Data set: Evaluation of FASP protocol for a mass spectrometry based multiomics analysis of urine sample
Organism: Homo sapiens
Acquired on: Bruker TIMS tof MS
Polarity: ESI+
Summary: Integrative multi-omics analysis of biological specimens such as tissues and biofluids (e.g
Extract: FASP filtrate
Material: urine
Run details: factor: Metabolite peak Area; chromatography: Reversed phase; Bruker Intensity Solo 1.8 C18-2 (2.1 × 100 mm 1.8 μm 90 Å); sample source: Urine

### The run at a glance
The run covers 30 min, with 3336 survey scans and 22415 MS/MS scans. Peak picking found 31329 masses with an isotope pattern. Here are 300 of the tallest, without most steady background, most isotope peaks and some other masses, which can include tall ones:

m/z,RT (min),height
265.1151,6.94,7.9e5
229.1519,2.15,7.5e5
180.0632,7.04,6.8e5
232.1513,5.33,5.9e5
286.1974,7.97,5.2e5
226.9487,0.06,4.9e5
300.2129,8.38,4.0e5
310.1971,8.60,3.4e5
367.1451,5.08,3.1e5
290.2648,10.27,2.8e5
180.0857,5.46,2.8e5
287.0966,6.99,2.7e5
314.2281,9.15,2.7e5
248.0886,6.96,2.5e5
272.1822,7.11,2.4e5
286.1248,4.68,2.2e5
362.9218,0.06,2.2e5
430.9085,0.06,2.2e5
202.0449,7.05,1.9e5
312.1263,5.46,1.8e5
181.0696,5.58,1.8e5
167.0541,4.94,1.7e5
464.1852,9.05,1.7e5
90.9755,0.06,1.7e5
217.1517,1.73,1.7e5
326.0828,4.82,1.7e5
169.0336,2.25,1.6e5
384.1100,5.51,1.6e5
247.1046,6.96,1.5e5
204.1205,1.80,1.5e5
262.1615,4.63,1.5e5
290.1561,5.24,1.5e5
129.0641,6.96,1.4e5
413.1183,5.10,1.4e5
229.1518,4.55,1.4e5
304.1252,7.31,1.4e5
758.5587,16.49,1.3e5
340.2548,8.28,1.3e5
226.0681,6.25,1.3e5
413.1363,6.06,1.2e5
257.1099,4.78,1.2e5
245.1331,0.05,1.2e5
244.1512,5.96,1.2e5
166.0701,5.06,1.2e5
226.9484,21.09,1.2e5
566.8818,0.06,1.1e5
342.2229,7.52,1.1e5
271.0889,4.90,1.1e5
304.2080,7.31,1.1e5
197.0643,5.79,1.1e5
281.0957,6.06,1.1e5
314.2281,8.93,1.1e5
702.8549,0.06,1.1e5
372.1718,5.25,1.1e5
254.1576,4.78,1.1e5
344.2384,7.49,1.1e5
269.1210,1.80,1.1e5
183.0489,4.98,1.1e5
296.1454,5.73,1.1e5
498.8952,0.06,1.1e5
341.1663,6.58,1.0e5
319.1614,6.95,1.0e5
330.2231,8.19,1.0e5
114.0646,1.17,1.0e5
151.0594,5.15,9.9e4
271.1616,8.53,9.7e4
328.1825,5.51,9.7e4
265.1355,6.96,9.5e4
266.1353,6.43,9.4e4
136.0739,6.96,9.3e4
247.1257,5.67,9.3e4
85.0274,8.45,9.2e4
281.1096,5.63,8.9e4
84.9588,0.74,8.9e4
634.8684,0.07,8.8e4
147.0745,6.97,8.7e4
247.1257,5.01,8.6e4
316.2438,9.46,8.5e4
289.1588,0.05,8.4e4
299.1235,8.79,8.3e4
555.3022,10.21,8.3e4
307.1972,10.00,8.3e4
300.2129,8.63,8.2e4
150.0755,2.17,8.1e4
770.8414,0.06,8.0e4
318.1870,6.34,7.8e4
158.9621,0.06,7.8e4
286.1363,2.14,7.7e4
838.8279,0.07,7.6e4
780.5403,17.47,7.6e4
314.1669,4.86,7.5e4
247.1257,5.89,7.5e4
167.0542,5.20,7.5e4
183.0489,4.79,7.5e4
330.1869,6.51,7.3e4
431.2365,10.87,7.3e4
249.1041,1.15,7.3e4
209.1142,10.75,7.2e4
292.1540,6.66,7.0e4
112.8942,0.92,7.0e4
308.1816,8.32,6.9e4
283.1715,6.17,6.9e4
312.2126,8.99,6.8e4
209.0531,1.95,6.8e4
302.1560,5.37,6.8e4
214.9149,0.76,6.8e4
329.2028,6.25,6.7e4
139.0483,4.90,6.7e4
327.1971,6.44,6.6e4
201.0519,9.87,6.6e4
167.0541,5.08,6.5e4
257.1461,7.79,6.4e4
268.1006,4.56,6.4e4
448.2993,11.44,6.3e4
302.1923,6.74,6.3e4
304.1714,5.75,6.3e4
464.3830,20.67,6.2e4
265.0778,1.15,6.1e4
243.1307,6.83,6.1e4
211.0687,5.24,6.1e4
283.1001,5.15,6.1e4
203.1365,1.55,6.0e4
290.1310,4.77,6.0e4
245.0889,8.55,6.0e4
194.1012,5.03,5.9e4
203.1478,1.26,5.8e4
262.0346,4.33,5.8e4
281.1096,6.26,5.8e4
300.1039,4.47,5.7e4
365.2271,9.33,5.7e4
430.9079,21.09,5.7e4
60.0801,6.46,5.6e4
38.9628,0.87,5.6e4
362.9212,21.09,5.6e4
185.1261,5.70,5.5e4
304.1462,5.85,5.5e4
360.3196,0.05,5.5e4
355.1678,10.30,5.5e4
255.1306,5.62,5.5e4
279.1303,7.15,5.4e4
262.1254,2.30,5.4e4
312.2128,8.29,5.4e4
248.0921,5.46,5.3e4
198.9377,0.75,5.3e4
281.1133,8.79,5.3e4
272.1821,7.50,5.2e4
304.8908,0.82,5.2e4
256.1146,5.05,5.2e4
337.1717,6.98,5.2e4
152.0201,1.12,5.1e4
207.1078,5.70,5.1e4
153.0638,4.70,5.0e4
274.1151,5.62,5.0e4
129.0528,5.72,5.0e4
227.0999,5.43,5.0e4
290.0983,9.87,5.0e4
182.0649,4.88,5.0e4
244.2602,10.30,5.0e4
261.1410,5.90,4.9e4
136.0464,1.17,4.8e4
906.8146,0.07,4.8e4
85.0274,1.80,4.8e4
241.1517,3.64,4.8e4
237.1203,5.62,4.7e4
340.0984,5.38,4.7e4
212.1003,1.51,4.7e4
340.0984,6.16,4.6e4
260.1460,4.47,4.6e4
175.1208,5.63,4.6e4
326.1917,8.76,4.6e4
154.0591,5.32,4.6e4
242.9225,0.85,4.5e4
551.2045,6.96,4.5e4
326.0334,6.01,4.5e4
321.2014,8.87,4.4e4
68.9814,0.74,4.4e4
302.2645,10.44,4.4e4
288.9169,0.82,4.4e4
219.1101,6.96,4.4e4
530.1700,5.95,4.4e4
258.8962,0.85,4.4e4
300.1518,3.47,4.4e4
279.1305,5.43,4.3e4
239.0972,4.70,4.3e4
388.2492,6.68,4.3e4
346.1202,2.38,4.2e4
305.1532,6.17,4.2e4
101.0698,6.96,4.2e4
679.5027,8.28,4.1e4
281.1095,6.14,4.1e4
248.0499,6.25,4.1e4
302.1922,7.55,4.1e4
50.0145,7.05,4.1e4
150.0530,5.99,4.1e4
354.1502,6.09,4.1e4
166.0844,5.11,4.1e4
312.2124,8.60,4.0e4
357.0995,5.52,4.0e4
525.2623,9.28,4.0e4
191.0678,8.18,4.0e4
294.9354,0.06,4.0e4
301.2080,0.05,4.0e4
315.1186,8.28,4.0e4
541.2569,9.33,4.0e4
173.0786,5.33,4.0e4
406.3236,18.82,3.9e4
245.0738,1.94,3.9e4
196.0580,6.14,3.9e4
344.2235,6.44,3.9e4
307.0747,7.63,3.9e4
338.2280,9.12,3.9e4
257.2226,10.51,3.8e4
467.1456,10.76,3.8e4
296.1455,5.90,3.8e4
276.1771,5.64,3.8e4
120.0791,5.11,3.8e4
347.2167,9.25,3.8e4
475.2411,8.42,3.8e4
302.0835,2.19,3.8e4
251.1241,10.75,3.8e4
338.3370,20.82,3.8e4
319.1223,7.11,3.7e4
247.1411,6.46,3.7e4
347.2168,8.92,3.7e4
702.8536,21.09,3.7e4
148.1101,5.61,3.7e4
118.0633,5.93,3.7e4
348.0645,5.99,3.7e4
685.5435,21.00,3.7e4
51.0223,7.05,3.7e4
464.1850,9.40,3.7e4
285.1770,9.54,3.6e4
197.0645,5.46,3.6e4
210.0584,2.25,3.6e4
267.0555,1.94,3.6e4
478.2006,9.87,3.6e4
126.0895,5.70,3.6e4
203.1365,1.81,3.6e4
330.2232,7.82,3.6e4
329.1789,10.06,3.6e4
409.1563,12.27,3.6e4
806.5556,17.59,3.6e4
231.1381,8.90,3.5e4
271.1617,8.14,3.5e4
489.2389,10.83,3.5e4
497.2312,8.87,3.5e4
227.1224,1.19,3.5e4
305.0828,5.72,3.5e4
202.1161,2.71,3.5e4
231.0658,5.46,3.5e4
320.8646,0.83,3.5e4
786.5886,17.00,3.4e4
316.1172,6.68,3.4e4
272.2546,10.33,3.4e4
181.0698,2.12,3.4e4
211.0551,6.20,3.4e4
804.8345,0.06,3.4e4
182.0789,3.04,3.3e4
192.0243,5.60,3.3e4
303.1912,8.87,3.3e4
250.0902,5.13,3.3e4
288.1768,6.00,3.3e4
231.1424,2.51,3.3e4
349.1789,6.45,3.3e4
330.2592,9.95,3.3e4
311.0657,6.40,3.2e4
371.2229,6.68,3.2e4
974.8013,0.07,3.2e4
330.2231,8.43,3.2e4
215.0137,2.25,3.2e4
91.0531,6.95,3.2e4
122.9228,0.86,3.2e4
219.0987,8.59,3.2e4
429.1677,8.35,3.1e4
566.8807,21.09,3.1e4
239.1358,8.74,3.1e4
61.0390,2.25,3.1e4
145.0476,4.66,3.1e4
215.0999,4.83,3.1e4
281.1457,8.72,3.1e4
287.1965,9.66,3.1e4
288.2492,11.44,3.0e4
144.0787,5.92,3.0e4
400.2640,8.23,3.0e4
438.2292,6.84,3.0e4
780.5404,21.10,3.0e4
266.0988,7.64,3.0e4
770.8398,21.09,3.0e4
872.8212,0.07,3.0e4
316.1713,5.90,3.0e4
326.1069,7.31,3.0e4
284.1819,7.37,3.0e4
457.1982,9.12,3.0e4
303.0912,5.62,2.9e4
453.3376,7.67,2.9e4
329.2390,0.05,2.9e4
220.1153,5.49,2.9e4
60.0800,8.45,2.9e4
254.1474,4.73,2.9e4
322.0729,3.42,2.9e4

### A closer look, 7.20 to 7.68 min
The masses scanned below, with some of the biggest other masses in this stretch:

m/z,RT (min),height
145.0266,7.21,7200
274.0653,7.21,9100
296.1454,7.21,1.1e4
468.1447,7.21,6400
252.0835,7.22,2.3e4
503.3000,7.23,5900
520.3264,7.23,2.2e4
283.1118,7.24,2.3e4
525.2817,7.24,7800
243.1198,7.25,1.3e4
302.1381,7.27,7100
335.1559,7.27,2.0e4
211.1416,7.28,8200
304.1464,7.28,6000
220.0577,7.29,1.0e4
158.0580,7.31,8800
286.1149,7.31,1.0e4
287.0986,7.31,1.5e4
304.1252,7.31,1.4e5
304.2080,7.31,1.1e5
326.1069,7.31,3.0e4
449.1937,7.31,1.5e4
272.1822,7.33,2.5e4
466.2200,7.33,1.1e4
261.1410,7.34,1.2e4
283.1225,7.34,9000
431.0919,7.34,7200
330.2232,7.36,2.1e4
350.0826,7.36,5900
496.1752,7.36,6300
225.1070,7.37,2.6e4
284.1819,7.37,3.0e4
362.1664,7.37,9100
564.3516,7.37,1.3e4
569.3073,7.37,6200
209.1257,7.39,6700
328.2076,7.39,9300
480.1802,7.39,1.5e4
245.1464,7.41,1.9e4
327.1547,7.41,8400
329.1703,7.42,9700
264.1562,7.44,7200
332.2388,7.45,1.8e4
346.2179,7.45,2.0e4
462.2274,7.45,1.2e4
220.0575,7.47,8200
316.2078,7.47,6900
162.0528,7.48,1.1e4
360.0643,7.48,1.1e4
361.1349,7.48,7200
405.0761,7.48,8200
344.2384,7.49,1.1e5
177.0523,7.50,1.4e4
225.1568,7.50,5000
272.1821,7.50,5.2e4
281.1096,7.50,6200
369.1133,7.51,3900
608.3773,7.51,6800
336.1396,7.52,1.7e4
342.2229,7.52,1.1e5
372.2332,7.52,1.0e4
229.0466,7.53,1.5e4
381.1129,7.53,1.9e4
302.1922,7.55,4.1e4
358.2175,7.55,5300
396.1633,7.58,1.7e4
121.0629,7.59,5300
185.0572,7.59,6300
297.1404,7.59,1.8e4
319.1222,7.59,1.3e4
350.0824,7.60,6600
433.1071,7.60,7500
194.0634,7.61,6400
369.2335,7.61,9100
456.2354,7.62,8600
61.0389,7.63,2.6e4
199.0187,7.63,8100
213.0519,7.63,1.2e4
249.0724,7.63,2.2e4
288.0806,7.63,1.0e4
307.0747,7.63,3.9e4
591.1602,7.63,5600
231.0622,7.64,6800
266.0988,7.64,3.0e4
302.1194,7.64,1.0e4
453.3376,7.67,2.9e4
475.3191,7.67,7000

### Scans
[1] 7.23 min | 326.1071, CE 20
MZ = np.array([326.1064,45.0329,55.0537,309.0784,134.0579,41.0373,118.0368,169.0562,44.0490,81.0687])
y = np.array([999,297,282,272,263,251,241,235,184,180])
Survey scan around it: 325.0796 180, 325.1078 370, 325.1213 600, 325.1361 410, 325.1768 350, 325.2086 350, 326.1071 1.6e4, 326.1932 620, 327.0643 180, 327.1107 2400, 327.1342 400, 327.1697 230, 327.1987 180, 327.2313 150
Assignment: [M+Na]+ of C15H17N3O4; best candidate, uncertain: indol-3-ylacetylglutamine, NC(=O)CCC(NC(=O)Cc1c[nH]c2ccccc12)C(=O)O. Another ion of the same compound would help confirm this. (p = 0.69).
Peak assignments: 41.0373 C3H5+; 44.0490 C2H6N+; 45.0329 C2H5O+; 55.0537 C4H7+; 118.0368 C4H5N3Na+; 169.0562 C5H10N2NaO3+; 326.1064 C15H17N3NaO4+ precursor

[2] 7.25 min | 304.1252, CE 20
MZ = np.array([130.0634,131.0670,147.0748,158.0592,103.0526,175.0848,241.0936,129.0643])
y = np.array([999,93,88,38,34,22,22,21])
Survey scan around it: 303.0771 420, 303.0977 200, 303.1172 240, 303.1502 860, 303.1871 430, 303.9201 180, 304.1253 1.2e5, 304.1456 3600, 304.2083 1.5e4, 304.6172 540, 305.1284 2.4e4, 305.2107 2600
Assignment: Appears at about the same time as scan 1, and the two masses fit one molecule, C15H17N3O4, as [M+Na]+ there and [M+H]+ here. That would make the ion C15H18N3O4+.
Peak assignments: 130.0634 C9H8N+; 147.0748 C5H11N2O3+
Candidates for C15H17N3O4 [M+H]+, with the chance of each: indol-3-ylacetylglutamine, NC(=O)CCC(NC(=O)Cc1c[nH]c2ccccc12)C(=O)O: 21%; NC(=O)C(CCC(=O)O)NC(=O)Cc1c[nH]c2ccccc12 (in silico): 3%; not listed: 76%

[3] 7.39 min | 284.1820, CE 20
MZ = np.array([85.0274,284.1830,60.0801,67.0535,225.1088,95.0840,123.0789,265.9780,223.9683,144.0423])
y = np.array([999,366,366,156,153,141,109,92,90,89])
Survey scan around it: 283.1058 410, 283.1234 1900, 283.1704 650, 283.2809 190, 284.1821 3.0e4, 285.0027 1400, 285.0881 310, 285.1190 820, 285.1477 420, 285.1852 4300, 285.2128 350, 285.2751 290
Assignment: Composition C15H26NO4+; not identified further. (p = 1.00).
Peak assignments: 60.0801 C3H10N+; 67.0535 C5H7+; 85.0274 C4H5O2+; 95.0840 C7H11+; 123.0789 C8H11O+; 144.0423 C9H6NO+; 225.1088 C12H17O4+; 284.1830 C15H26NO4+ precursor

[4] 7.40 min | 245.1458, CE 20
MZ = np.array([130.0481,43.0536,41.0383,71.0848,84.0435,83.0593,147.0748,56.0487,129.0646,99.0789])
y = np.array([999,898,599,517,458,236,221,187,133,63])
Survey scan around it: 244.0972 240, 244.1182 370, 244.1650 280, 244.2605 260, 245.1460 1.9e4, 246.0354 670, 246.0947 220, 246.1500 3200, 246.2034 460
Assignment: C11H21N2O4+; most likely C11H20N2O4 as [M+H]+. No structure assigned. (p = 0.98).
Peak assignments: 41.0383 C3H5+; 43.0536 C3H7+; 56.0487 C3H6N+; 71.0848 C5H11+; 83.0593 C4H7N2+; 84.0435 C4H6NO+; 99.0789 C6H11O+; 129.0646 C5H9N2O2+; 130.0481 C5H8NO3+; 147.0748 C5H11N2O3+

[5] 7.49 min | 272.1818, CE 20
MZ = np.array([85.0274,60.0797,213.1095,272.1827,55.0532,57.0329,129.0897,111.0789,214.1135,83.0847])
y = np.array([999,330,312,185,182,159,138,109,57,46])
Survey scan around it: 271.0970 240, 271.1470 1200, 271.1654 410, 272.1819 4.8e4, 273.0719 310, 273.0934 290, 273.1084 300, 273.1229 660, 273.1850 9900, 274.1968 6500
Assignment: Composition C14H26NO4+; not identified further. (p = 1.00).
Peak assignments: 55.0532 C4H7+; 57.0329 C3H5O+; 60.0797 C3H10N+; 83.0847 C6H11+; 85.0274 C4H5O2+; 111.0789 C7H11O+; 129.0897 C7H13O2+; 213.1095 C11H17O4+; 272.1827 C14H26NO4+ precursor

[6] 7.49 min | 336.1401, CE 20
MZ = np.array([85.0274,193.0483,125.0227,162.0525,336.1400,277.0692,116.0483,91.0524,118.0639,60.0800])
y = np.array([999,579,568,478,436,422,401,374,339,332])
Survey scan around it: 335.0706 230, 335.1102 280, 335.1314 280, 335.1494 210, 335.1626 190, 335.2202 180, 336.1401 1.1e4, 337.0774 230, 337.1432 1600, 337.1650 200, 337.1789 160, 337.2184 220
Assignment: Best ion formula, uncertain: C17H22NO6+. This scan alone may not settle the call. (p = 0.79).
Peak assignments: 60.0800 C3H10N+; 85.0274 C4H5O2+; 91.0524 C7H7+; 116.0483 C8H6N+; 118.0639 C8H8N+; 125.0227 C6H5O3+; 162.0525 C9H8NO2+; 193.0483 C10H9O4+; 277.0692 C14H13O6+; 336.1400 C17H22NO6+ precursor

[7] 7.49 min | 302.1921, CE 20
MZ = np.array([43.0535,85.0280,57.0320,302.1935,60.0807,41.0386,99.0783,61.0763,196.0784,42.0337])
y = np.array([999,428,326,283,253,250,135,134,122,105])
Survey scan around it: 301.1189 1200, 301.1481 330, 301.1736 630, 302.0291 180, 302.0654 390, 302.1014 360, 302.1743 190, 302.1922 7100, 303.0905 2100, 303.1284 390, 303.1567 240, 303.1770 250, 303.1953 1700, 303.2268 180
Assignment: Tentatively the lipid CAR 8:1;O (C15H27NO5, [M+H]+). This scan alone may not settle the call. (p = 0.70).
Peak assignments: 41.0386 C3H5+; 42.0337 C2H4N+; 43.0535 C3H7+; 57.0320 C3H5O+; 60.0807 C3H10N+; 85.0280 C4H5O2+; 99.0783 C6H11O+; 302.1935 C15H28NO5+ precursor

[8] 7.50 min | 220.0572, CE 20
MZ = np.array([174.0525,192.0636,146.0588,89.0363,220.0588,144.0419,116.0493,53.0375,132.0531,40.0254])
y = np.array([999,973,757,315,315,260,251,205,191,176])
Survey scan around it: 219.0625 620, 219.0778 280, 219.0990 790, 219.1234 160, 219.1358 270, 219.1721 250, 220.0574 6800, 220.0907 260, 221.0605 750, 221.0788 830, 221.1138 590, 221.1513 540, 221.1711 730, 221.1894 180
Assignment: Composition C11H10NO4+; not identified further. This scan alone may not settle the call. (p = 0.96).
Peak assignments: 53.0375 C4H5+; 89.0363 C7H5+; 116.0493 C8H6N+; 144.0419 C9H6NO+; 146.0588 C9H8NO+; 174.0525 C10H8NO2+; 192.0636 C10H10NO3+; 220.0588 C11H10NO4+ precursor

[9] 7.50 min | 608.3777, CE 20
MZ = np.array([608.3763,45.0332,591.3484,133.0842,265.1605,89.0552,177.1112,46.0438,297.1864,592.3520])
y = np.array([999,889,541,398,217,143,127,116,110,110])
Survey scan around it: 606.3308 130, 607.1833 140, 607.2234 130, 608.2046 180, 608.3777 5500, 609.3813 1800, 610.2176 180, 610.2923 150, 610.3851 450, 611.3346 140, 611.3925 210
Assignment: Tentatively HO-PEG13-OH, OCCOCCOCCOCCOCCOCCOCCOCCOCCOCCOCCOCCOCCO or a related isomer (C26H54O14, [M+NH4]+). (p = 0.58).
Peak assignments: 45.0332 C2H5O+; 133.0842 C6H13O3+; 177.1112 C8H17O4+; 608.3763 C26H58NO14+ precursor
Candidates for C26H54O14 [M+NH4]+, with the chance of each: HO-PEG13-OH, OCCOCCOCCOCCOCCOCCOCCOCCOCCOCCOCCOCCOCCO: 41%; not listed: 59%

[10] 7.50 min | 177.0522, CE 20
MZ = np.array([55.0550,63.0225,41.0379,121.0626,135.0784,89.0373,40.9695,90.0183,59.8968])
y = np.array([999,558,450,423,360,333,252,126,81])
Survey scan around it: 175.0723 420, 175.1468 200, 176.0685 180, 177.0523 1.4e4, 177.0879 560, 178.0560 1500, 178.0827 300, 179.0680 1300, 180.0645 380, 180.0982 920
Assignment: Composition C10H9O3+; not identified further. Possibly formed in the source. (p = 0.93).
Peak assignments: 41.0379 C3H5+; 63.0225 C5H3+; 89.0373 C7H5+; 121.0626 C8H9O+

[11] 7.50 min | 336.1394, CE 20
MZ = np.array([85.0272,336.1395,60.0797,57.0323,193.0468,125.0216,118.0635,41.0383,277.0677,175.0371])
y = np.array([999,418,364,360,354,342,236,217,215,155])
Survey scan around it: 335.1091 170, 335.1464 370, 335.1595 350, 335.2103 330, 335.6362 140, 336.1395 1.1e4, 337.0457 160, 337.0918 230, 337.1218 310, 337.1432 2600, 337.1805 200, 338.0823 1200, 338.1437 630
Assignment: Best ion formula, uncertain: C17H22NO6+. This scan alone may not settle the call. (p = 0.77).
Peak assignments: 41.0383 C3H5+; 57.0323 C3H5O+; 60.0797 C3H10N+; 85.0272 C4H5O2+; 118.0635 C8H8N+; 125.0216 C6H5O3+; 175.0371 C10H7O3+; 193.0468 C10H9O4+; 277.0677 C14H13O6+; 336.1395 C17H22NO6+ precursor

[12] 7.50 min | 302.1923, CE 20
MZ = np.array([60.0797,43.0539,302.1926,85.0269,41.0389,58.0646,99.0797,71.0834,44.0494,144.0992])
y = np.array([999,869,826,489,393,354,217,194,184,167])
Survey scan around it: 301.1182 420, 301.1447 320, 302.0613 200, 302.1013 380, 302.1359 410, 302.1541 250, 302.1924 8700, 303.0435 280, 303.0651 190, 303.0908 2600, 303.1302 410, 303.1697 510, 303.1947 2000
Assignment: Likely the lipid CAR 8:1;O (C15H27NO5, [M+H]+). (p = 0.71).
Peak assignments: 41.0389 C3H5+; 43.0539 C3H7+; 44.0494 C2H6N+; 58.0646 C3H8N+; 60.0797 C3H10N+; 71.0834 C5H11+; 85.0269 C4H5O2+; 99.0797 C6H11O+; 302.1926 C15H28NO5+ precursor

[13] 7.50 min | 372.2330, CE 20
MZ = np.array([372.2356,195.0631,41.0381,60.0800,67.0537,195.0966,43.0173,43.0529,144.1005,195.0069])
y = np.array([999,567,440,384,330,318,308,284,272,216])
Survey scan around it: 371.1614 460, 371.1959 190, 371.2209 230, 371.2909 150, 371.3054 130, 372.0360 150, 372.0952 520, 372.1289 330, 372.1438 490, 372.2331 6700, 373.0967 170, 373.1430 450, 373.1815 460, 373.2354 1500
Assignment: Low-mass fragments fit 60.0800 C3H10N+, 43.0529 C3H7+, 43.0173 C2H3O+, 41.0381 C3H5+.

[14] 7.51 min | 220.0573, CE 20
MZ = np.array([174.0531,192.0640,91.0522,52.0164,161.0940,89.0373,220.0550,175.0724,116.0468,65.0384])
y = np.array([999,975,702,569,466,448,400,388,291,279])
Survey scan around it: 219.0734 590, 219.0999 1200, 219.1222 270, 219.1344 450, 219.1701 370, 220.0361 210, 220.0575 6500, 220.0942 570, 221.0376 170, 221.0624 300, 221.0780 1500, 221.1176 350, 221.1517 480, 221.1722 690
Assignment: Composition C11H10NO4+; not identified further. This scan alone may not settle the call. (p = 0.96).
Peak assignments: 52.0164 C3H2N+; 65.0384 C5H5+; 89.0373 C7H5+; 91.0522 C7H7+; 174.0531 C10H8NO2+; 192.0640 C10H10NO3+

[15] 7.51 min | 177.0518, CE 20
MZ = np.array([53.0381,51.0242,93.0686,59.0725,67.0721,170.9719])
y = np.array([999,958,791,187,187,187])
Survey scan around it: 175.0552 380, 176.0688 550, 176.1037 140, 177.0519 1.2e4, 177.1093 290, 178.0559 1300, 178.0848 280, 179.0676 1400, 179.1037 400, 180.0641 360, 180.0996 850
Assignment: Best ion formula, uncertain: C10H9O3+. This scan alone may not settle the call. (p = 0.86).
Peak assignments: 51.0242 C4H3+; 53.0381 C4H5+; 93.0686 C7H9+

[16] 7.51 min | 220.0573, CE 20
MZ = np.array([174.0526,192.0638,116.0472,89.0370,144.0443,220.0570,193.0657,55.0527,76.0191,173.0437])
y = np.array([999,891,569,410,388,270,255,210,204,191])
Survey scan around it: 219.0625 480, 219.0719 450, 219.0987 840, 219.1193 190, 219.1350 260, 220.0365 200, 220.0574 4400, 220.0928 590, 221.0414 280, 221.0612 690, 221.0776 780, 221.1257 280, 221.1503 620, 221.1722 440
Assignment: Composition C11H10NO4+; not identified further. This scan alone may not settle the call. (p = 0.96).
Peak assignments: 89.0370 C7H5+; 116.0472 C8H6N+; 144.0443 C9H6NO+; 174.0526 C10H8NO2+; 192.0638 C10H10NO3+; 220.0570 C11H10NO4+ precursor

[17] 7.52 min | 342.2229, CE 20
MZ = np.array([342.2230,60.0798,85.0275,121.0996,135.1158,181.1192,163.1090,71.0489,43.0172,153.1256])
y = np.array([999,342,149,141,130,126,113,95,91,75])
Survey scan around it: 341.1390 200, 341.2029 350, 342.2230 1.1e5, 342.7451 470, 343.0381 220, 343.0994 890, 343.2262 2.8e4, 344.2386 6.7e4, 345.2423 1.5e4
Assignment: Best ion formula, uncertain: C18H32NO5+. (p = 0.60).
Peak assignments: 43.0172 C2H3O+; 60.0798 C3H10N+; 71.0489 C4H7O+; 85.0275 C4H5O2+; 121.0996 C9H13+; 135.1158 C10H15+; 153.1256 C10H17O+; 163.1090 C11H15O+; 342.2230 C18H32NO5+ precursor

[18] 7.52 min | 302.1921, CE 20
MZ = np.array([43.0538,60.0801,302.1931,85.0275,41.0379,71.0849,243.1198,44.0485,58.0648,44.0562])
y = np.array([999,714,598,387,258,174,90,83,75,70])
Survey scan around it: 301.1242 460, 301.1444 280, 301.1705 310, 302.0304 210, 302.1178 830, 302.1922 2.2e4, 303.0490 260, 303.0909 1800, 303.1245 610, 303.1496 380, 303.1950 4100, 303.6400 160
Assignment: Likely the lipid CAR 8:1;O (C15H27NO5, [M+H]+). (p = 0.73).
Peak assignments: 41.0379 C3H5+; 43.0538 C3H7+; 44.0485 C2H6N+; 58.0648 C3H8N+; 60.0801 C3H10N+; 71.0849 C5H11+; 85.0275 C4H5O2+; 243.1198 C12H19O5+; 302.1931 C15H28NO5+ precursor

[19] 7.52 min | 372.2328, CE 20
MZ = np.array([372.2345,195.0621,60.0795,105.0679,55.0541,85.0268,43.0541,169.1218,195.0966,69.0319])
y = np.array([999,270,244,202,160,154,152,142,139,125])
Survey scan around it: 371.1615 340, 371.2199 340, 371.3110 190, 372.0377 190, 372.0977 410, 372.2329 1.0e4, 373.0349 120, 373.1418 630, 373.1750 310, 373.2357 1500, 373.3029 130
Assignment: Low-mass fragments fit 60.0795 C3H10N+, 55.0541 C4H7+, 43.0541 C3H7+.

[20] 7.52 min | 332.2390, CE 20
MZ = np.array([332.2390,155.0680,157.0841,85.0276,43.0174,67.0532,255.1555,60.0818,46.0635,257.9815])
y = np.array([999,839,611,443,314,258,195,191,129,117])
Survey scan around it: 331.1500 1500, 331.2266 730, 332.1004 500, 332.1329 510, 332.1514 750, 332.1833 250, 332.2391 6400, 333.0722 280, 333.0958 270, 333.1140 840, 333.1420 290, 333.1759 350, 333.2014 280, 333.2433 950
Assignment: Best ion formula, uncertain: C17H34NO5+. This scan alone may not settle the call. (p = 0.76).
Peak assignments: 43.0174 C2H3O+; 46.0635 C2H8N+; 60.0818 C3H10N+; 67.0532 C5H7+; 85.0276 C4H5O2+; 155.0680 C8H11O3+; 157.0841 C8H13O3+; 255.1555 C14H23O4+; 332.2390 C17H34NO5+ precursor

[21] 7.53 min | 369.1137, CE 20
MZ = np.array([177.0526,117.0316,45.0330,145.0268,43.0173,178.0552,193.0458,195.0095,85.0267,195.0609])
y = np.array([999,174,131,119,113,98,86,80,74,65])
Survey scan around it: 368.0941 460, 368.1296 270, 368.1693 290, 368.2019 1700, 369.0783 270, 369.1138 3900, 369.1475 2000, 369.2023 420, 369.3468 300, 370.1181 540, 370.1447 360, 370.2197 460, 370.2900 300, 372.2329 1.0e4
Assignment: Tentatively 3-O-Feruloylquinic acid, COc1cc(C=CC(=O)OC2CC(O)(C(=O)O)CC(O)C2O)ccc1O or a related isomer (C17H20O9, [M+H]+). (p = 0.55).
Peak assignments: 43.0173 C2H3O+; 45.0330 C2H5O+; 85.0267 C4H5O2+; 117.0316 C8H5O+; 145.0268 C9H5O2+; 177.0526 C10H9O3+
Candidates for C17H20O9 [M+H]+, with the chance of each: 3-O-Feruloylquinic acid, COc1cc(C=CC(=O)OC2CC(O)(C(=O)O)CC(O)C2O)ccc1O: 34%; COc1ccc(C=CC(=O)OC2CC(O)(C(=O)O)CC(O)C2O)cc1O: 4%; COc1cc(C=CC(=O)OC2CC(O)(OC=O)CC(O)C2O)ccc1O: 3%; not listed: 59%

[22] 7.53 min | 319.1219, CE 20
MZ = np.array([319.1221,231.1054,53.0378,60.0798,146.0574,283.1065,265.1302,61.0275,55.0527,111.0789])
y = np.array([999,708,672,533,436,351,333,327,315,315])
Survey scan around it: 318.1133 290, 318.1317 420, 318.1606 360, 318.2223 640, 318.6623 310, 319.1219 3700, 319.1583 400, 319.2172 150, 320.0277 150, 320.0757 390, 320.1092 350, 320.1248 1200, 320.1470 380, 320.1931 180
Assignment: C14H20N2NaO5+; most likely C14H20N2O5 as [M+Na]+. No structure assigned. Another ion of the same compound would help confirm this. (p = 0.85).
Peak assignments: 53.0378 C4H5+; 55.0527 C4H7+; 60.0798 C3H10N+; 61.0275 C2H5O2+; 319.1221 C14H20N2NaO5+ precursor

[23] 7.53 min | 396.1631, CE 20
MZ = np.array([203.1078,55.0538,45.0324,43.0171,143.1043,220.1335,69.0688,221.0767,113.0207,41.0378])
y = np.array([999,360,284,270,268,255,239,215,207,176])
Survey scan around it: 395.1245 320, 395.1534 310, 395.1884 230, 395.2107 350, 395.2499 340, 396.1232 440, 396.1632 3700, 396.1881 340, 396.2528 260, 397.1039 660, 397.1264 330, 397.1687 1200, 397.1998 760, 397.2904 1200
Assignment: Losses from the precursor: C6H8O6 to 220.1335. Low-mass fragments fit 69.0688 C5H9+, 55.0538 C4H7+, 45.0324 C2H5O+, 43.0171 C2H3O+, 41.0378 C3H5+.

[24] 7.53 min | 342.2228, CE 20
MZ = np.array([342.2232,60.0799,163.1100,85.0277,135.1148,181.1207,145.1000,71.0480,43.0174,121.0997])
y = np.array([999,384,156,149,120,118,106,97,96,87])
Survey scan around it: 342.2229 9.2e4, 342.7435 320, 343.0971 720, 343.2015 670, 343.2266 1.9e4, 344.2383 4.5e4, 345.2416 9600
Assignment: Best ion formula, uncertain: C18H32NO5+. (p = 0.60).
Peak assignments: 43.0174 C2H3O+; 60.0799 C3H10N+; 71.0480 C4H7O+; 85.0277 C4H5O2+; 121.0997 C9H13+; 135.1148 C10H15+; 145.1000 C11H13+; 163.1100 C11H15O+; 181.1207 C11H17O2+; 342.2232 C18H32NO5+ precursor

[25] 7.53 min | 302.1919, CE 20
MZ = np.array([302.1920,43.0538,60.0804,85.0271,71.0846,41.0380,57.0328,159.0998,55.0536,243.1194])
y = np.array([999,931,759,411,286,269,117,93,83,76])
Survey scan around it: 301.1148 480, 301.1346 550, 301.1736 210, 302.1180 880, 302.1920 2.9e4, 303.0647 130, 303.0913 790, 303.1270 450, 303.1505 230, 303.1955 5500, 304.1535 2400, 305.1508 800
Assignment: Likely the lipid CAR 8:1;O (C15H27NO5, [M+H]+). (p = 0.73).
Peak assignments: 41.0380 C3H5+; 43.0538 C3H7+; 55.0536 C4H7+; 57.0328 C3H5O+; 60.0804 C3H10N+; 71.0846 C5H11+; 85.0271 C4H5O2+; 159.0998 C8H15O3+; 243.1194 C12H19O5+; 302.1920 C15H28NO5+ precursor

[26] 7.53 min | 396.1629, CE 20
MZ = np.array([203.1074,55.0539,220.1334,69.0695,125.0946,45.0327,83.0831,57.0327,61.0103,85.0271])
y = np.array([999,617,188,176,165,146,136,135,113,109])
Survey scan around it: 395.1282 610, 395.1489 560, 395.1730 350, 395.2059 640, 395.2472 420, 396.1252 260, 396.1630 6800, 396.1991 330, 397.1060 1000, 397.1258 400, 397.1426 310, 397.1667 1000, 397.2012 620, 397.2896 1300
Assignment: Candidate ion formulas, none certain: C19H26NO8+ 0.56; C16H30NO8S+ 0.08. Assuming C19H26NO8+: peaks explained: 220.1334 C13H18NO2+, 203.1074 C13H15O2+, 125.0946 C8H13O+, 85.0271 C4H5O2+, 69.0695 C5H9+, 57.0327 C3H5O+, 55.0539 C4H7+, 45.0327 C2H5O+. Losses from the precursor: C6H8O6 to 220.1334.

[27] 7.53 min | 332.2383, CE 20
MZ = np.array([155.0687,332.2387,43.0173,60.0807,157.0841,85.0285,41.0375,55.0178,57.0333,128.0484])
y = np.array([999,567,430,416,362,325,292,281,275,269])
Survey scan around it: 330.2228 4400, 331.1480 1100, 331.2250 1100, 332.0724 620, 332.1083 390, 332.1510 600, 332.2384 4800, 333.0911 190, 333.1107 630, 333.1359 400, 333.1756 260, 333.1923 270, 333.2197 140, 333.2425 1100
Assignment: Best ion formula, uncertain: C17H34NO5+. This scan alone may not settle the call. (p = 0.77).
Peak assignments: 41.0375 C3H5+; 43.0173 C2H3O+; 55.0178 C3H3O+; 57.0333 C3H5O+; 60.0807 C3H10N+; 85.0285 C4H5O2+; 128.0484 C9H6N+; 155.0687 C8H11O3+; 157.0841 C8H13O3+; 332.2387 C17H34NO5+ precursor

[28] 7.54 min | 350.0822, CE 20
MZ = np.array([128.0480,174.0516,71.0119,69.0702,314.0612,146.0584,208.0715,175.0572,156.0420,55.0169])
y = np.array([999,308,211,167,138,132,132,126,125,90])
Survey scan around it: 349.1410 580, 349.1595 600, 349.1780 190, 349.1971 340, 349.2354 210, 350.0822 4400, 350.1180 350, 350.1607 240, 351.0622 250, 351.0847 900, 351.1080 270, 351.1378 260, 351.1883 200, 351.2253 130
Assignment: Best ion formula, uncertain: C16H16NO8+. This scan alone may not settle the call. (p = 0.75).
Peak assignments: 55.0169 C3H3O+; 69.0702 C5H9+; 71.0119 C3H3O2+; 128.0480 C9H6N+; 146.0584 C9H8NO+; 156.0420 C10H6NO+; 314.0612 C16H12NO6+

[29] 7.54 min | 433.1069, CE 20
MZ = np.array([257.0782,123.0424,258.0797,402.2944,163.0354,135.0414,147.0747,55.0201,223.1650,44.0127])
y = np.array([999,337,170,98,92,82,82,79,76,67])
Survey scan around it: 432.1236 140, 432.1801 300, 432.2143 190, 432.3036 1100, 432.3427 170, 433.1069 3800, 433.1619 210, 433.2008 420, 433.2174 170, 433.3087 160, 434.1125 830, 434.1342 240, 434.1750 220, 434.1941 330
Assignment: Composition C21H21O10+; not identified further. This scan alone may not settle the call. (p = 0.93).
Peak assignments: 123.0424 C7H7O2+; 257.0782 C15H13O4+

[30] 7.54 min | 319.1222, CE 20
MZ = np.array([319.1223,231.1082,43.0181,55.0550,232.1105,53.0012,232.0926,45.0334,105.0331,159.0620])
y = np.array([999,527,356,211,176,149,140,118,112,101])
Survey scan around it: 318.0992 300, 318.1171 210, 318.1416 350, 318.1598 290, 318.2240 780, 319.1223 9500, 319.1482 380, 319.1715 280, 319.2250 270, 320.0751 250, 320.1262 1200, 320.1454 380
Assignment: C14H20N2NaO5+; most likely C14H20N2O5 as [M+Na]+. No structure assigned. Another ion of the same compound would help confirm this. (p = 0.87).
Peak assignments: 43.0181 C2H3O+; 45.0334 C2H5O+; 55.0550 C4H7+; 105.0331 C7H5O+; 159.0620 C5H12NaO4+; 231.1082 C11H16N2NaO2+; 232.0926 C11H15NNaO3+; 319.1223 C14H20N2NaO5+ precursor

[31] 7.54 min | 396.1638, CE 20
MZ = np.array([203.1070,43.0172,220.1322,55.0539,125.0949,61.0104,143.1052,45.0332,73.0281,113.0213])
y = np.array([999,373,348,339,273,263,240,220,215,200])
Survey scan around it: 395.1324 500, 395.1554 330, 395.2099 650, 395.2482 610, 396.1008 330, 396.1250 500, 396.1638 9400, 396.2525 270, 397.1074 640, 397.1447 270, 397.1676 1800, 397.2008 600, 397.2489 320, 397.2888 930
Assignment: Candidate ion formulas, none certain: C16H30NO8S+ 0.12. Losses from the precursor: C6H8O6 to 220.1322. Low-mass fragments fit 73.0281 C3H5O2+, 55.0539 C4H7+, 45.0332 C2H5O+, 43.0172 C2H3O+.

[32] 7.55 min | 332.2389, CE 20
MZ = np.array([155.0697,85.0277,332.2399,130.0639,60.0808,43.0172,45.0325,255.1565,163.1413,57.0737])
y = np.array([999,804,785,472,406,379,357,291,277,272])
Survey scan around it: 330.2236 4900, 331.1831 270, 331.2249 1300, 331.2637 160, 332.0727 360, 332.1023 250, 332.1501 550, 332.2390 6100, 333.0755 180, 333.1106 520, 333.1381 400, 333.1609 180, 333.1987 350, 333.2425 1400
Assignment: Best ion formula, uncertain: C17H34NO5+. This scan alone may not settle the call. (p = 0.77).
Peak assignments: 43.0172 C2H3O+; 45.0325 C2H5O+; 60.0808 C3H10N+; 85.0277 C4H5O2+; 130.0639 C9H8N+; 155.0697 C8H11O3+; 255.1565 C14H23O4+; 332.2399 C17H34NO5+ precursor

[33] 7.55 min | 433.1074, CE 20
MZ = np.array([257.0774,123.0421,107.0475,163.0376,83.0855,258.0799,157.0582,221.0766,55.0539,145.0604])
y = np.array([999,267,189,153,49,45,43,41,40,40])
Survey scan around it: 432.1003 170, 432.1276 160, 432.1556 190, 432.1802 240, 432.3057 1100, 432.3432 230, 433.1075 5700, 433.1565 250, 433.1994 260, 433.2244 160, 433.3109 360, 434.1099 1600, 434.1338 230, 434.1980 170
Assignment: Composition C21H21O10+; not identified further. (p = 1.00).
Peak assignments: 83.0855 C6H11+; 107.0475 C7H7O+; 123.0421 C7H7O2+; 163.0376 C9H7O3+; 257.0774 C15H13O4+

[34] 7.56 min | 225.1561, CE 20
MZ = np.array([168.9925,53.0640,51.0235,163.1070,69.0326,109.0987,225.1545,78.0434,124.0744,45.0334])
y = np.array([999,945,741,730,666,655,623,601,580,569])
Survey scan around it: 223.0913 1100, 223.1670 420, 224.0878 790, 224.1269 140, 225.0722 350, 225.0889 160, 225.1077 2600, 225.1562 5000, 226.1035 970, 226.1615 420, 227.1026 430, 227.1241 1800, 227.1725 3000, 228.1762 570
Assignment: Low-mass fragments fit 45.0334 C2H5O+.

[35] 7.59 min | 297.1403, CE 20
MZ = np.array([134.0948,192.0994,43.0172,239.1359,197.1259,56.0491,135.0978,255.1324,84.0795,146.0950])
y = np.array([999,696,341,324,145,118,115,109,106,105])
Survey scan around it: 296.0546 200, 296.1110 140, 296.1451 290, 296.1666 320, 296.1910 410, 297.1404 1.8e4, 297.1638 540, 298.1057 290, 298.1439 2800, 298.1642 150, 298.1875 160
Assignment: Comes out with scan 22, and together they fit one molecule, C14H20N2O5, as [M+Na]+ there and [M+H]+ here. That would make the ion C14H21N2O5+.
Peak assignments: 43.0172 C2H3O+; 56.0491 C3H6N+; 84.0795 C5H10N+; 134.0948 C9H12N+; 146.0950 C10H12N+; 192.0994 C11H14NO2+; 197.1259 C10H17N2O2+; 239.1359 C12H19N2O3+; 255.1324 C12H19N2O4+
Candidates for C14H20N2O5 [M+H]+, with the chance of each: CC(=O)NC(CCCCn1cccc1C(=O)CO)C(=O)O (in silico): 11%; CC(=O)NC(CCCCn1c(C=O)ccc1CO)C(=O)O (in silico): 3%; not listed: 86%

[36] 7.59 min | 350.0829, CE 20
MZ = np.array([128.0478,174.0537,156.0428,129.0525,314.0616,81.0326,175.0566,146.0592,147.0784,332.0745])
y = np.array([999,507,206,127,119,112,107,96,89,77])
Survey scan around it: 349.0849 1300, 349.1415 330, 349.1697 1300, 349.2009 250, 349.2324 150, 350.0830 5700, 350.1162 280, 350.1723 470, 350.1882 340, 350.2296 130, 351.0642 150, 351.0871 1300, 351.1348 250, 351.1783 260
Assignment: Best ion formula, uncertain: C16H16NO8+. (p = 0.83).
Peak assignments: 81.0326 C5H5O+; 128.0478 C9H6N+; 146.0592 C9H8NO+; 147.0784 C10H11O+; 156.0428 C10H6NO+; 174.0537 C10H8NO2+; 314.0616 C16H12NO6+; 332.0745 C16H14NO7+

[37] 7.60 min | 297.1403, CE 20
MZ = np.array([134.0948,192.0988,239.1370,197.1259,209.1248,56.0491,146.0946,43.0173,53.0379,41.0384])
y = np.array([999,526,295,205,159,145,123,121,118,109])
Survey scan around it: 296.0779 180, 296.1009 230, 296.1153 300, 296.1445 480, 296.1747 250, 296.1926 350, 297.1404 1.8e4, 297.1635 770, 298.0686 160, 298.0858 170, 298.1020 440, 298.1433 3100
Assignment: Comes out with scan 22, and together they fit one molecule, C14H20N2O5, as [M+Na]+ there and [M+H]+ here. The ion is then C14H21N2O5+.
Peak assignments: 41.0384 C3H5+; 43.0173 C2H3O+; 53.0379 C4H5+; 56.0491 C3H6N+; 134.0948 C9H12N+; 146.0946 C10H12N+; 197.1259 C10H17N2O2+; 239.1370 C12H19N2O3+
Candidates for C14H20N2O5 [M+H]+, with the chance of each: CC(=O)NC(CCCCn1cccc1C(=O)CO)C(=O)O (in silico): 11%; CC(=O)NC(CCCCn1c(C=O)ccc1CO)C(=O)O (in silico): 3%; not listed: 86%

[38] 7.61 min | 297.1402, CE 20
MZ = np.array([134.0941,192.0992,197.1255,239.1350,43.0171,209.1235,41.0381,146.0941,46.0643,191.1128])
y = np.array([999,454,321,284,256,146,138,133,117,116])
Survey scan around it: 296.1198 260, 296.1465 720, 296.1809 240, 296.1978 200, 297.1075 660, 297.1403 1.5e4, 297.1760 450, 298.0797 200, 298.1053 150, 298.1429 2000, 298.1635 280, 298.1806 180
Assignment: Elutes with scan 22, and the two masses fit one molecule, C14H20N2O5, as [M+Na]+ there and [M+H]+ here. The ion is then C14H21N2O5+.
Peak assignments: 41.0381 C3H5+; 43.0171 C2H3O+; 46.0643 C2H8N+; 134.0941 C9H12N+; 146.0941 C10H12N+; 192.0992 C11H14NO2+; 197.1255 C10H17N2O2+; 239.1350 C12H19N2O3+
Candidates for C14H20N2O5 [M+H]+, with the chance of each: CC(=O)NC(CCCCn1cccc1C(=O)CO)C(=O)O (in silico): 11%; CC(=O)NC(CCCCn1c(C=O)ccc1CO)C(=O)O (in silico): 3%; not listed: 86%

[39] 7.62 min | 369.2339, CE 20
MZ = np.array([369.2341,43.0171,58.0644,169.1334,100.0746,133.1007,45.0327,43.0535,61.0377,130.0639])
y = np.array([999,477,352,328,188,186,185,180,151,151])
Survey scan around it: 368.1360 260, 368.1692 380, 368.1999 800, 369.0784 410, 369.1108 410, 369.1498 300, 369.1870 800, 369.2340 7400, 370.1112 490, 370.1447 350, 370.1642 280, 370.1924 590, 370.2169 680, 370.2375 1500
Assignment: Best ion formula, uncertain: C19H33N2O5+. This scan alone may not settle the call. (p = 0.77).
Peak assignments: 43.0171 C2H3O+; 43.0535 C3H7+; 45.0327 C2H5O+; 58.0644 C3H8N+; 100.0746 C5H10NO+; 130.0639 C9H8N+; 133.1007 C10H13+; 169.1334 C9H17N2O+; 369.2341 C19H33N2O5+ precursor

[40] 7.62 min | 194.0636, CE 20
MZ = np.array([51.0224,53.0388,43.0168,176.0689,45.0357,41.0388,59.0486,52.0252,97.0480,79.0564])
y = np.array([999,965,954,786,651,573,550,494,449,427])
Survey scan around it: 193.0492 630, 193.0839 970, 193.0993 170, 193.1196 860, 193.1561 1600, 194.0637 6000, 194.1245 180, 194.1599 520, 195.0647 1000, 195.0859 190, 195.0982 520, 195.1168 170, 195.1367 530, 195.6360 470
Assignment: Candidate ion formulas, none certain: C6H12NO6+ 0.22; C10H12NOS+ 0.08. Low-mass fragments fit 59.0486 C3H7O+, 43.0168 C2H3O+, 41.0388 C3H5+.

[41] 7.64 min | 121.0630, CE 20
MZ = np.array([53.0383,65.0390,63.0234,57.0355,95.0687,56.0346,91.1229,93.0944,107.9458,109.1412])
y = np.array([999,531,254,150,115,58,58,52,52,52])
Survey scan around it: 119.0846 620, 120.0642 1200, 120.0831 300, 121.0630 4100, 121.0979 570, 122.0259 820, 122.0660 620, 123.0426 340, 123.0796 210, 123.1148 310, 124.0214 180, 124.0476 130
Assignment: Candidate ion formulas, none certain: C8H9O+ 0.62. Assuming C8H9O+: peaks explained: 65.0390 C5H5+, 63.0234 C5H3+, 53.0383 C4H5+.

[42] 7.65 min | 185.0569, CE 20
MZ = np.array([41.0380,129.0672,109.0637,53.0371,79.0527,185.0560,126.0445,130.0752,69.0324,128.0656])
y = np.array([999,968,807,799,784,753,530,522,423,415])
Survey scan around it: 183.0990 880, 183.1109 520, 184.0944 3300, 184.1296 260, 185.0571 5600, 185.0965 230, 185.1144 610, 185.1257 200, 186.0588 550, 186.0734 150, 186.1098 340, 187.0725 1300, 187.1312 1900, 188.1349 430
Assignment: Low-mass fragments fit 41.0380 C3H5+.

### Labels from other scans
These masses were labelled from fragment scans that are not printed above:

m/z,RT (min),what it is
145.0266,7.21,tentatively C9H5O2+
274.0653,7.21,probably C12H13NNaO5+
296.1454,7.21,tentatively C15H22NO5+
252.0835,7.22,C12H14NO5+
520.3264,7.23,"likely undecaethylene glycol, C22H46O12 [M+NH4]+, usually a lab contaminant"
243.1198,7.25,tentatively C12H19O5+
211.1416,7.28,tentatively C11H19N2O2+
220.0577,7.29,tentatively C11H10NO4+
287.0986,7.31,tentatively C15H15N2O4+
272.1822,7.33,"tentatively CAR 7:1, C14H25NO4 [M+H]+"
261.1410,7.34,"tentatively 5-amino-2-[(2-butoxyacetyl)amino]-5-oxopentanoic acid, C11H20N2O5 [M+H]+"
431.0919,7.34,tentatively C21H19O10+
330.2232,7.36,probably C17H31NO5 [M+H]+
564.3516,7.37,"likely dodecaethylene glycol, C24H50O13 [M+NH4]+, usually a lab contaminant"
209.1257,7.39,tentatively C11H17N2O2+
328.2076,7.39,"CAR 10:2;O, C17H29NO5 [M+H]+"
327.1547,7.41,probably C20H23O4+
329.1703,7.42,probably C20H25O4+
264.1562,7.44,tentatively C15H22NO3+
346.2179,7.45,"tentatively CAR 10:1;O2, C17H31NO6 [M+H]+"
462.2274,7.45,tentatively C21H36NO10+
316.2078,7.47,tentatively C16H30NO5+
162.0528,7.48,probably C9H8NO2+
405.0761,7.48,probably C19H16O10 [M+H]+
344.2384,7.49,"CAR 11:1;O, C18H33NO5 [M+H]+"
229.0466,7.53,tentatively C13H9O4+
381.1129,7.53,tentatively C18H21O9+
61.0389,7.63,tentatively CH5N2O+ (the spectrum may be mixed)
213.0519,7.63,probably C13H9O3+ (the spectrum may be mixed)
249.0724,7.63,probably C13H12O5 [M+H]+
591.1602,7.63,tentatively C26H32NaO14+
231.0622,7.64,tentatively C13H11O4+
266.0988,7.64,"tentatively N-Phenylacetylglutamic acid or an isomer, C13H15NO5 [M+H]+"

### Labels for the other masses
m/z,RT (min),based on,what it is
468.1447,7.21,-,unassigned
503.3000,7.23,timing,"probably [M+H]+ of the molecule that gives 520.3264 (likely undecaethylene glycol), usually a lab contaminant"
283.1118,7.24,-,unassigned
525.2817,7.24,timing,"probably [M+Na]+ of the molecule that gives 520.3264 (likely undecaethylene glycol), usually a lab contaminant"
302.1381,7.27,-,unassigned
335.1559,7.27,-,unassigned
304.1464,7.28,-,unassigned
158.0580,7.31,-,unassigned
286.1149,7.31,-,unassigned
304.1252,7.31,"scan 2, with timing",probably [M+H]+ of the molecule that gives 326.1069 (tentatively indol-3-ylacetylglutamine)
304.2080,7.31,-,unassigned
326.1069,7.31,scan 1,"tentatively indol-3-ylacetylglutamine, C15H17N3O4 [M+Na]+"
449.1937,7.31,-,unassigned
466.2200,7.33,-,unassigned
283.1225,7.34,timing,probably [M+Na]+ of the molecule that gives 261.1410 (C11H20N2O5)
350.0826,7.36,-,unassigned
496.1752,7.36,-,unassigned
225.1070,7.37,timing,probably an in-source fragment of the molecule that gives 284.1819 (C15H26NO4+)
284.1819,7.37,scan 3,C15H26NO4+
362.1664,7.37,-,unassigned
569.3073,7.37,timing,"probably [M+Na]+ of the molecule that gives 564.3516 (likely dodecaethylene glycol), usually a lab contaminant"
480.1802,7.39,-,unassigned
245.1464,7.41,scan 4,probably C11H20N2O4 [M+H]+
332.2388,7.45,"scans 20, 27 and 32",tentatively C17H34NO5+
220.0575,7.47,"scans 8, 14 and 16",probably C11H10NO4+
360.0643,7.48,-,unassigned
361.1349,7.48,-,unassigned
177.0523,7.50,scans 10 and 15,probably C10H9O3+
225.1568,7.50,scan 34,unassigned
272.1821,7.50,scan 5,C14H26NO4+
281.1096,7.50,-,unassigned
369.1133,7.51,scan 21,"tentatively 3-O-Feruloylquinic acid or an isomer, C17H20O9 [M+H]+"
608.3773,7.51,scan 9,"tentatively HO-PEG13-OH or an isomer, C26H54O14 [M+NH4]+, usually a lab contaminant"
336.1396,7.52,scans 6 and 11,tentatively C17H22NO6+
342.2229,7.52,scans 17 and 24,tentatively C18H32NO5+
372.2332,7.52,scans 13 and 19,unassigned
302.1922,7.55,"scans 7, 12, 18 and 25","likely CAR 8:1;O, C15H27NO5 [M+H]+"
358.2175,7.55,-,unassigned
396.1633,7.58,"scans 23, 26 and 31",unassigned
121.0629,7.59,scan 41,unassigned
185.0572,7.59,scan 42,unassigned
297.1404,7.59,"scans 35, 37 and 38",probably C14H20N2O5 [M+H]+
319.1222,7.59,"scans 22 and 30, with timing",probably [M+Na]+ of the molecule that gives 297.1404 (C14H20N2O5)
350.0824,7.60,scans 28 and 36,tentatively C16H16NO8+
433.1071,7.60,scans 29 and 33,probably C21H21O10+
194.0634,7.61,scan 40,unassigned
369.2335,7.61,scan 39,tentatively C19H33N2O5+
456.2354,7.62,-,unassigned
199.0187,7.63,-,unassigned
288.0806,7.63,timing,probably [M+Na]+ of the molecule that gives 266.0988 (tentatively N-Phenylacetylglutamic acid or an isomer)
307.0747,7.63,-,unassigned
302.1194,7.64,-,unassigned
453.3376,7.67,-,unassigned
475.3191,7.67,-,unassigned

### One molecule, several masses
- At 7.23 min, 3 masses probably come from one molecule, likely undecaethylene glycol (C22H46O12), usually a lab contaminant: 520.3264 [M+NH4]+, 503.3000 [M+H]+ and 525.2817 [M+Na]+.
- At 7.31 min, 2 masses probably come from one molecule, tentatively indol-3-ylacetylglutamine (C15H17N3O4): 326.1069 [M+Na]+ and 304.1252 [M+H]+.
- At 7.34 min, 2 masses probably come from one molecule, tentatively 5-amino-2-[(2-butoxyacetyl)amino]-5-oxopentanoic acid (C11H20N2O5): 261.1410 [M+H]+ and 283.1225 [M+Na]+.
- At 7.37 min, 2 masses probably come from one molecule, likely dodecaethylene glycol (C24H50O13), usually a lab contaminant: 564.3516 [M+NH4]+ and 569.3073 [M+Na]+.
- At 7.59 min, 2 masses probably come from one molecule, C14H20N2O5: 297.1404 [M+H]+ and 319.1222 [M+Na]+.
- At 7.64 min, 2 masses probably come from one molecule, tentatively N-Phenylacetylglutamic acid or an isomer (C13H15NO5): 266.0988 [M+H]+ and 288.0806 [M+Na]+.